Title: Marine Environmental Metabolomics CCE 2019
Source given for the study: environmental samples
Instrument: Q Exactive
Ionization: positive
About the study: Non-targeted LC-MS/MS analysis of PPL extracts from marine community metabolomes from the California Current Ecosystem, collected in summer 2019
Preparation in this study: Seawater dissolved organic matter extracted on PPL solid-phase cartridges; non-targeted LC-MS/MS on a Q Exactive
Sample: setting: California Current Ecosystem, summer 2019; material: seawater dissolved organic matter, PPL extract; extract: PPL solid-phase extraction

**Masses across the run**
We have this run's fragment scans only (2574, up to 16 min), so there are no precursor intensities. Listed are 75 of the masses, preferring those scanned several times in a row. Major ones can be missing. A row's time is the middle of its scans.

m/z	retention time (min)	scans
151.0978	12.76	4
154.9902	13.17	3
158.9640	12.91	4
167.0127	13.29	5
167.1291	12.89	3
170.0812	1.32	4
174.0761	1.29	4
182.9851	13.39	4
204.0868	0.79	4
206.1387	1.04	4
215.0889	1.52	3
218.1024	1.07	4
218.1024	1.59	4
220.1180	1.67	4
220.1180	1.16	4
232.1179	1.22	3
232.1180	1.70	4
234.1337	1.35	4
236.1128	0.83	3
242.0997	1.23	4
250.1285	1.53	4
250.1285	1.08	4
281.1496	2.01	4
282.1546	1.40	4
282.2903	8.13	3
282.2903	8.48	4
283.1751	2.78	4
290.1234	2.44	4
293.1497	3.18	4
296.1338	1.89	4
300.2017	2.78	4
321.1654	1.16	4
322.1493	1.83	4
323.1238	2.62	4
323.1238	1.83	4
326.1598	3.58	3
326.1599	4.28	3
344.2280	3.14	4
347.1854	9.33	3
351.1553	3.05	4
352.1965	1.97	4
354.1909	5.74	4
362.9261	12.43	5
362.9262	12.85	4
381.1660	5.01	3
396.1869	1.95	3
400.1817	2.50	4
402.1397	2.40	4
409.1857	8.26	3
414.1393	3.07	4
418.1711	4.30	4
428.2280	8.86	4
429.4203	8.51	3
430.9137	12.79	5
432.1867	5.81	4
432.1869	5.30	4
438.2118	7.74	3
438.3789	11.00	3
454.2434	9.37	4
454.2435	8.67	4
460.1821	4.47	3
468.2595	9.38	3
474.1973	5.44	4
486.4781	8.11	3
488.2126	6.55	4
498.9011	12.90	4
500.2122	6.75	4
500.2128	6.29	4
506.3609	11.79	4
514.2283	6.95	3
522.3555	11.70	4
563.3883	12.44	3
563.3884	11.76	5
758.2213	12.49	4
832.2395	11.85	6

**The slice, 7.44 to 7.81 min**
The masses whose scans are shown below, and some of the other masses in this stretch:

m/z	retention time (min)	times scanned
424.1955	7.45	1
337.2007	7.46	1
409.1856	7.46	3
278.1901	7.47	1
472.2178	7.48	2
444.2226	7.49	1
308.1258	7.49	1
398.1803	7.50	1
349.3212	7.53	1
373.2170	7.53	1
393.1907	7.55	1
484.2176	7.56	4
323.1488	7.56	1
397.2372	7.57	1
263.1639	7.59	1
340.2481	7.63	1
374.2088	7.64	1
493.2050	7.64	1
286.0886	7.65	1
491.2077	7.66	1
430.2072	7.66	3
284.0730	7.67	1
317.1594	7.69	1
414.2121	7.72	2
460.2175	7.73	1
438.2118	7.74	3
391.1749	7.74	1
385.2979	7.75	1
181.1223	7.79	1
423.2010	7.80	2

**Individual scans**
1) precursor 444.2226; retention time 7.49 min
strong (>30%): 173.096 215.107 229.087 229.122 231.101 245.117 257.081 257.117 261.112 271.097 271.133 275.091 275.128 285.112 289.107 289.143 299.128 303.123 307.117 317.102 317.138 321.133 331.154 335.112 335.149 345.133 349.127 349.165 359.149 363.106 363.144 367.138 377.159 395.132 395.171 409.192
Likely formula C21H30O9 ([M+NH4]+, ion C21H34NO9+).

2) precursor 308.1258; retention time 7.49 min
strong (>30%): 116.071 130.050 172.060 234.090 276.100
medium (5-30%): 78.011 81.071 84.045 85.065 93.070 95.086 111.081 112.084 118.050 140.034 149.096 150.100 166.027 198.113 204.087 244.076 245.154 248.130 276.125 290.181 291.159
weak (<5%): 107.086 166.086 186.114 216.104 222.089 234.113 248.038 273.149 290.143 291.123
Losses from the precursor: CH4O to 276.100. Small ions: 149.096 C10H13O+, 140.034 C6H6NO3+, 130.050 C5H8NO3+, 118.050 C4H8NO3+, 116.071 C5H10NO2+, 111.081 C7H11O+, 95.086 C7H11+, 93.070 C7H9+, 85.065 C5H9O+, 84.045 C4H6NO+, 81.071 C6H9+. Tentative formulas, best first: C12H23NO6P+, score 0.09. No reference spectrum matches.

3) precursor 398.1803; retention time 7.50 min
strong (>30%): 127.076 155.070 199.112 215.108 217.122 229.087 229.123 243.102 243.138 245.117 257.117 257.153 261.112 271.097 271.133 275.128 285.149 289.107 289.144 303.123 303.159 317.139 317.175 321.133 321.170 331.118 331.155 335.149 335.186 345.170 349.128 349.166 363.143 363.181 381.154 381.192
Likely formula C19H24O8 ([M+NH4]+, ion C19H28NO8+). Estimated probability 0.98.
Assigned peaks: 127.076: C7H11O2+; 155.070: C8H11O3+; 199.112: C14H15O+; 229.123: C15H17O2+; 243.138: C16H19O2+; 245.117: C15H17O3+; 257.117: C16H17O3+; 261.112: C15H17O4+; 271.097: C16H15O4+; 271.133: C17H19O3+; 275.128: C16H19O4+; 285.149: C18H21O3+; 289.107: C16H17O5+; 289.144: C17H21O4+; 303.123: C17H19O5+; 303.159: C18H23O4+; 317.139: C18H21O5+; 321.133: C17H21O6+; 321.170: C18H25O5+; 331.118: C18H19O6+; 335.149: C18H23O6+

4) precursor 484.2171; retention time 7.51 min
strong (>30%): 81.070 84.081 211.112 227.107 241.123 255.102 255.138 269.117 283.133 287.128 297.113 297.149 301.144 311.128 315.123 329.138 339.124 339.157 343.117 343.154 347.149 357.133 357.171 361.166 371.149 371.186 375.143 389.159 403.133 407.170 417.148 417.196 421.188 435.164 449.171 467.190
Ion formula C23H34NO10+; adduct and structure open.

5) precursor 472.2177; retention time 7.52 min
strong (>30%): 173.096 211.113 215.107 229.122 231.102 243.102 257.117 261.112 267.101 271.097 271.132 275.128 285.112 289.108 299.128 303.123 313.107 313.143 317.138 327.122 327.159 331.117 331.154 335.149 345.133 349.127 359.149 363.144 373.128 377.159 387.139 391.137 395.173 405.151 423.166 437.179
Likely formula C22H30O10 ([M+NH4]+, ion C22H34NO10+).

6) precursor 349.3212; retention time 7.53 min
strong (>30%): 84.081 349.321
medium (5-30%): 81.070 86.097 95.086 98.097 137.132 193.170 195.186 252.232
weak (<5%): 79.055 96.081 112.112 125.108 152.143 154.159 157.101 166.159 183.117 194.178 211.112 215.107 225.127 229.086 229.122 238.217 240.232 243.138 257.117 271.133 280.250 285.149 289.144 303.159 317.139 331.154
Ion formula probably C22H41N2O+. This spectrum alone may not be enough to confirm it. Estimated probability 0.54.
Assigned peaks: 79.055: C6H7+; 81.070: C6H9+; 84.081: C5H10N+; 86.097: C5H12N+; 95.086: C7H11+; 96.081: C6H10N+; 98.097: C6H12N+; 112.112: C7H14N+; 125.108: C7H13N2+; 137.132: C10H17+; 152.143: C10H18N+; 154.159: C10H20N+; 157.101: C12H13+; 166.159: C11H20N+; 183.117: C14H15+; 193.170: C12H21N2+; 195.186: C12H23N2+; 238.217: C15H28NO+; 240.232: C15H30NO+; 252.232: C16H30NO+; 349.321: C22H41N2O+ (precursor)

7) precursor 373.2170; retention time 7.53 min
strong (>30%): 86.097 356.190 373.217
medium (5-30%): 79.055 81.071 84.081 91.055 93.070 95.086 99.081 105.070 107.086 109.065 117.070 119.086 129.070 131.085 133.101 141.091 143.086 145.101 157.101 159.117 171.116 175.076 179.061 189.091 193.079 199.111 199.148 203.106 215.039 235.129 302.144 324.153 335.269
Small ions: 159.117 C12H15+, 157.101 C12H13+, 145.101 C11H13+, 143.086 C11H11+, 141.091 C8H13O2+, 133.101 C10H13+, 131.085 C10H11+, 129.070 C10H9+, 119.086 C9H11+, 117.070 C9H9+, 109.065 C7H9O+, 107.086 C8H11+, 105.070 C8H9+, 99.081 C6H11O+, 95.086 C7H11+, 93.070 C7H9+, 91.055 C7H7+, 86.097 C5H12N+, 84.081 C5H10N+, 81.071 C6H9+, 79.055 C6H7+. No formula scored well. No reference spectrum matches.

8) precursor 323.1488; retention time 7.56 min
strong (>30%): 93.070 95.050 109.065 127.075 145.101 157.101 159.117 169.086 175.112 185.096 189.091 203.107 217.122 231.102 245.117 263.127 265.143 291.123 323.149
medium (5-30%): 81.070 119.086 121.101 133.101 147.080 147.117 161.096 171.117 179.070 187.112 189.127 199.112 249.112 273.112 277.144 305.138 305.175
Likely formula C17H22O6 ([M+H]+, ion C17H23O6+). Estimated probability 0.84.
Assigned peaks: 81.070: C6H9+; 93.070: C7H9+; 95.050: C6H7O+; 109.065: C7H9O+; 119.086: C9H11+; 121.101: C9H13+; 127.075: C7H11O2+; 133.101: C10H13+; 145.101: C11H13+; 147.080: C10H11O+; 147.117: C11H15+; 157.101: C12H13+; 159.117: C12H15+; 161.096: C11H13O+; 169.086: C9H13O3+; 171.117: C13H15+; 175.112: C12H15O+; 179.070: C10H11O3+; 185.096: C13H13O+; 187.112: C13H15O+; 189.091: C12H13O2+; 189.127: C13H17O+; 199.112: C14H15O+; 203.107: C13H15O2+; 217.122: C14H17O2+; 231.102: C14H15O3+; 245.117: C15H17O3+; 273.112: C16H17O4+; 277.144: C16H21O4+; 291.123: C16H19O5+; 305.138: C17H21O5+; 323.149: C17H23O6+ (precursor)

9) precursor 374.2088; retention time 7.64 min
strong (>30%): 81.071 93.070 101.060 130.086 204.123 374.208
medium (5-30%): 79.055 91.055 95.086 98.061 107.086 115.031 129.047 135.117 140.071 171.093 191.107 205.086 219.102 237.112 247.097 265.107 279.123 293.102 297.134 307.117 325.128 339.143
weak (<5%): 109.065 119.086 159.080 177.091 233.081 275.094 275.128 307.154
Small ions: 135.117 C10H15+, 130.086 C6H12NO2+, 107.086 C8H11+, 101.060 C5H9O2+, 98.061 C5H8NO+, 95.086 C7H11+, 93.070 C7H9+, 91.055 C7H7+, 81.071 C6H9+, 79.055 C6H7+. Tentative formulas, best first: C18H33NO5P+, score 0.11. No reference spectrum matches.

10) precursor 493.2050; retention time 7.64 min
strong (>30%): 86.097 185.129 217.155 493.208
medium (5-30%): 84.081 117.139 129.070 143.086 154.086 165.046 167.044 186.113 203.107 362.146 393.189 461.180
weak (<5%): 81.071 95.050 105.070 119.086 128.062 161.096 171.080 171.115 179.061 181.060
Losses from the precursor: CH4O to 461.180. Small ions: 154.086 C8H12NO2+, 143.086 C11H11+, 129.070 C10H9+, 117.139 C6H17N2+, 86.097 C5H12N+, 84.081 C5H10N+. No formula scored well. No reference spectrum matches.

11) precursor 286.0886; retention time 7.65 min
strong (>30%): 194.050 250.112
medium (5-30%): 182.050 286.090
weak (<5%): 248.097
Likely formula C11H16ClN5S ([M+H]+, ion C11H17ClN5S+). Estimated probability 0.74.
Assigned peaks: 182.050: C6H8N5S+; 250.112: C11H16N5S+; 286.090: C11H17ClN5S+ (precursor)

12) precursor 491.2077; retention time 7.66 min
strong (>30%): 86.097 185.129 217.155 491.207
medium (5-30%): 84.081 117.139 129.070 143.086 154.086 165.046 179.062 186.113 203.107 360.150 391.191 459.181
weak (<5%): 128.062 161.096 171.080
Ion formula probably C23H37Cl2N2O5+. Estimated probability 0.75.
Assigned peaks: 84.081: C5H10N+; 86.097: C5H12N+; 117.139: C6H17N2+; 129.070: C10H9+; 143.086: C11H11+; 154.086: C8H12NO2+; 165.046: C10H10Cl+; 185.129: C9H17N2O2+; 186.113: C9H16NO3+; 203.107: C13H15O2+; 217.155: C10H21N2O3+; 360.150: C18H28Cl2NO2+; 391.191: C19H33Cl2N2O2+; 491.207: C23H37Cl2N2O5+ (precursor)

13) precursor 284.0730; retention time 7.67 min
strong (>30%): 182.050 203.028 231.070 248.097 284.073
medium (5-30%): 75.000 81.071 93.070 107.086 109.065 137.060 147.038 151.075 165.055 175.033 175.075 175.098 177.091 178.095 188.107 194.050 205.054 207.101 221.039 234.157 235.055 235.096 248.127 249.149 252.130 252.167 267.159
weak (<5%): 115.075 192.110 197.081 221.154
Likely formula C11H14ClN5S ([M+H]+, ion C11H15ClN5S+). Estimated probability 0.76.
Assigned peaks: 75.000: C3H4Cl+; 81.071: C6H9+; 93.070: C7H9+; 107.086: C8H11+; 175.033: C9H7N2S+; 175.075: C6H12ClN4+; 175.098: C9H11N4+; 182.050: C6H8N5S+; 194.050: C7H8N5S+; 203.028: C7H10ClN3S+•; 248.097: C11H14N5S+; 284.073: C11H15ClN5S+ (precursor)

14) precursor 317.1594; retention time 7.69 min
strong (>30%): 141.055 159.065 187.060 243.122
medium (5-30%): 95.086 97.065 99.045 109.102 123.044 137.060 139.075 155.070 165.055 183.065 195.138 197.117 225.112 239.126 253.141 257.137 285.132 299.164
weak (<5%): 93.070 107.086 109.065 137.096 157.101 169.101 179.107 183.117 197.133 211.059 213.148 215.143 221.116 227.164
Likely formula C15H24O7 ([M+H]+, ion C15H25O7+). Estimated probability 0.90.
Assigned peaks: 93.070: C7H9+; 95.086: C7H11+; 97.065: C6H9O+; 99.045: C5H7O2+; 109.102: C8H13+; 123.044: C7H7O2+; 137.060: C8H9O2+; 137.096: C9H13O+; 139.075: C8H11O2+; 141.055: C7H9O3+; 155.070: C8H11O3+; 157.101: C12H13+; 159.065: C7H11O4+; 165.055: C9H9O3+; 179.107: C11H15O2+; 183.065: C9H11O4+; 187.060: C8H11O5+; 195.138: C12H19O2+; 197.117: C11H17O3+; 213.148: C12H21O3+; 225.112: C12H17O4+; 243.122: C12H19O5+

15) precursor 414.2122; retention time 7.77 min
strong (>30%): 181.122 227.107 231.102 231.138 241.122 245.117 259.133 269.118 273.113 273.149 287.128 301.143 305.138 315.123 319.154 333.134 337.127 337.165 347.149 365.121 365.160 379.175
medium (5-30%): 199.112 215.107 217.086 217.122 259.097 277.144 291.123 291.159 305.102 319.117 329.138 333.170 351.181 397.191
Likely formula C20H28O8 ([M+NH4]+, ion C20H32NO8+). Estimated probability 0.98.
Assigned peaks: 181.122: C11H17O2+; 199.112: C14H15O+; 215.107: C14H15O2+; 217.086: C13H13O3+; 217.122: C14H17O2+; 227.107: C15H15O2+; 231.138: C15H19O2+; 269.118: C17H17O3+; 273.149: C17H21O3+; 277.144: C16H21O4+; 287.128: C17H19O4+; 291.159: C17H23O4+; 301.143: C18H21O4+; 315.123: C18H19O5+; 319.154: C18H23O5+; 329.138: C19H21O5+; 333.134: C18H21O6+; 333.170: C19H25O5+; 337.165: C18H25O6+; 347.149: C19H23O6+; 351.181: C19H27O6+; 365.160: C19H25O7+; 379.175: C20H27O7+

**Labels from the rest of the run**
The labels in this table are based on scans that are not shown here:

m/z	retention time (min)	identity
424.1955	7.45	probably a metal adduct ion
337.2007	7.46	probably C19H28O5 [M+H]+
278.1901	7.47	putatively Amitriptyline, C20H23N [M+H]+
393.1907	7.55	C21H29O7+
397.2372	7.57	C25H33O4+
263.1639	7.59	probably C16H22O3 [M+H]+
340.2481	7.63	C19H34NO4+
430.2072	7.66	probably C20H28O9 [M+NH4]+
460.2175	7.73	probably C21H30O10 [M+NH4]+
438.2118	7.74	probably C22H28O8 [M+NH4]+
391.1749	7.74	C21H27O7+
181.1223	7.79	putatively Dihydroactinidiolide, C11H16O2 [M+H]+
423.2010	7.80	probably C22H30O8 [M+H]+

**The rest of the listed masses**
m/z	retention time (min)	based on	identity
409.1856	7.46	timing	probably [M+H-H2O]+ of the molecule that gives 444.2226 (C21H30O9)
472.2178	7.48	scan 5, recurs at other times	probably C22H30O10 [M+NH4]+ (perhaps background, or a peak's tail)
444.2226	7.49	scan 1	probably C21H30O9 [M+NH4]+
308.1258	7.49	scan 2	unassigned
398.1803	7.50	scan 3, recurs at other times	probably C19H24O8 [M+NH4]+ (perhaps background, or a peak's tail)
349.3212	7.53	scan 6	tentatively C22H41N2O+
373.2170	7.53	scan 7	unassigned
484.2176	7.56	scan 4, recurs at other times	probably C23H34NO10+ (perhaps background, or a peak's tail)
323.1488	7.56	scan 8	probably C17H22O6 [M+H]+
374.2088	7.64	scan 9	unassigned
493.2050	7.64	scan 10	unassigned
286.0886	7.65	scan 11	probably C11H16ClN5S [M+H]+
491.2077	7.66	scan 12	tentatively C23H37Cl2N2O5+
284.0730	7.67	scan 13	probably C11H14ClN5S [M+H]+
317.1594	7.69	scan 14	probably C15H24O7 [M+H]+
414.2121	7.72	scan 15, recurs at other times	probably C20H28O8 [M+NH4]+ (perhaps background, or a peak's tail)
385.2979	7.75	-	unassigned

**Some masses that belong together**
- At 7.49 min, 2 masses probably come from one molecule, C21H30O9: 444.2226 [M+NH4]+ and 409.1856 [M+H-H2O]+.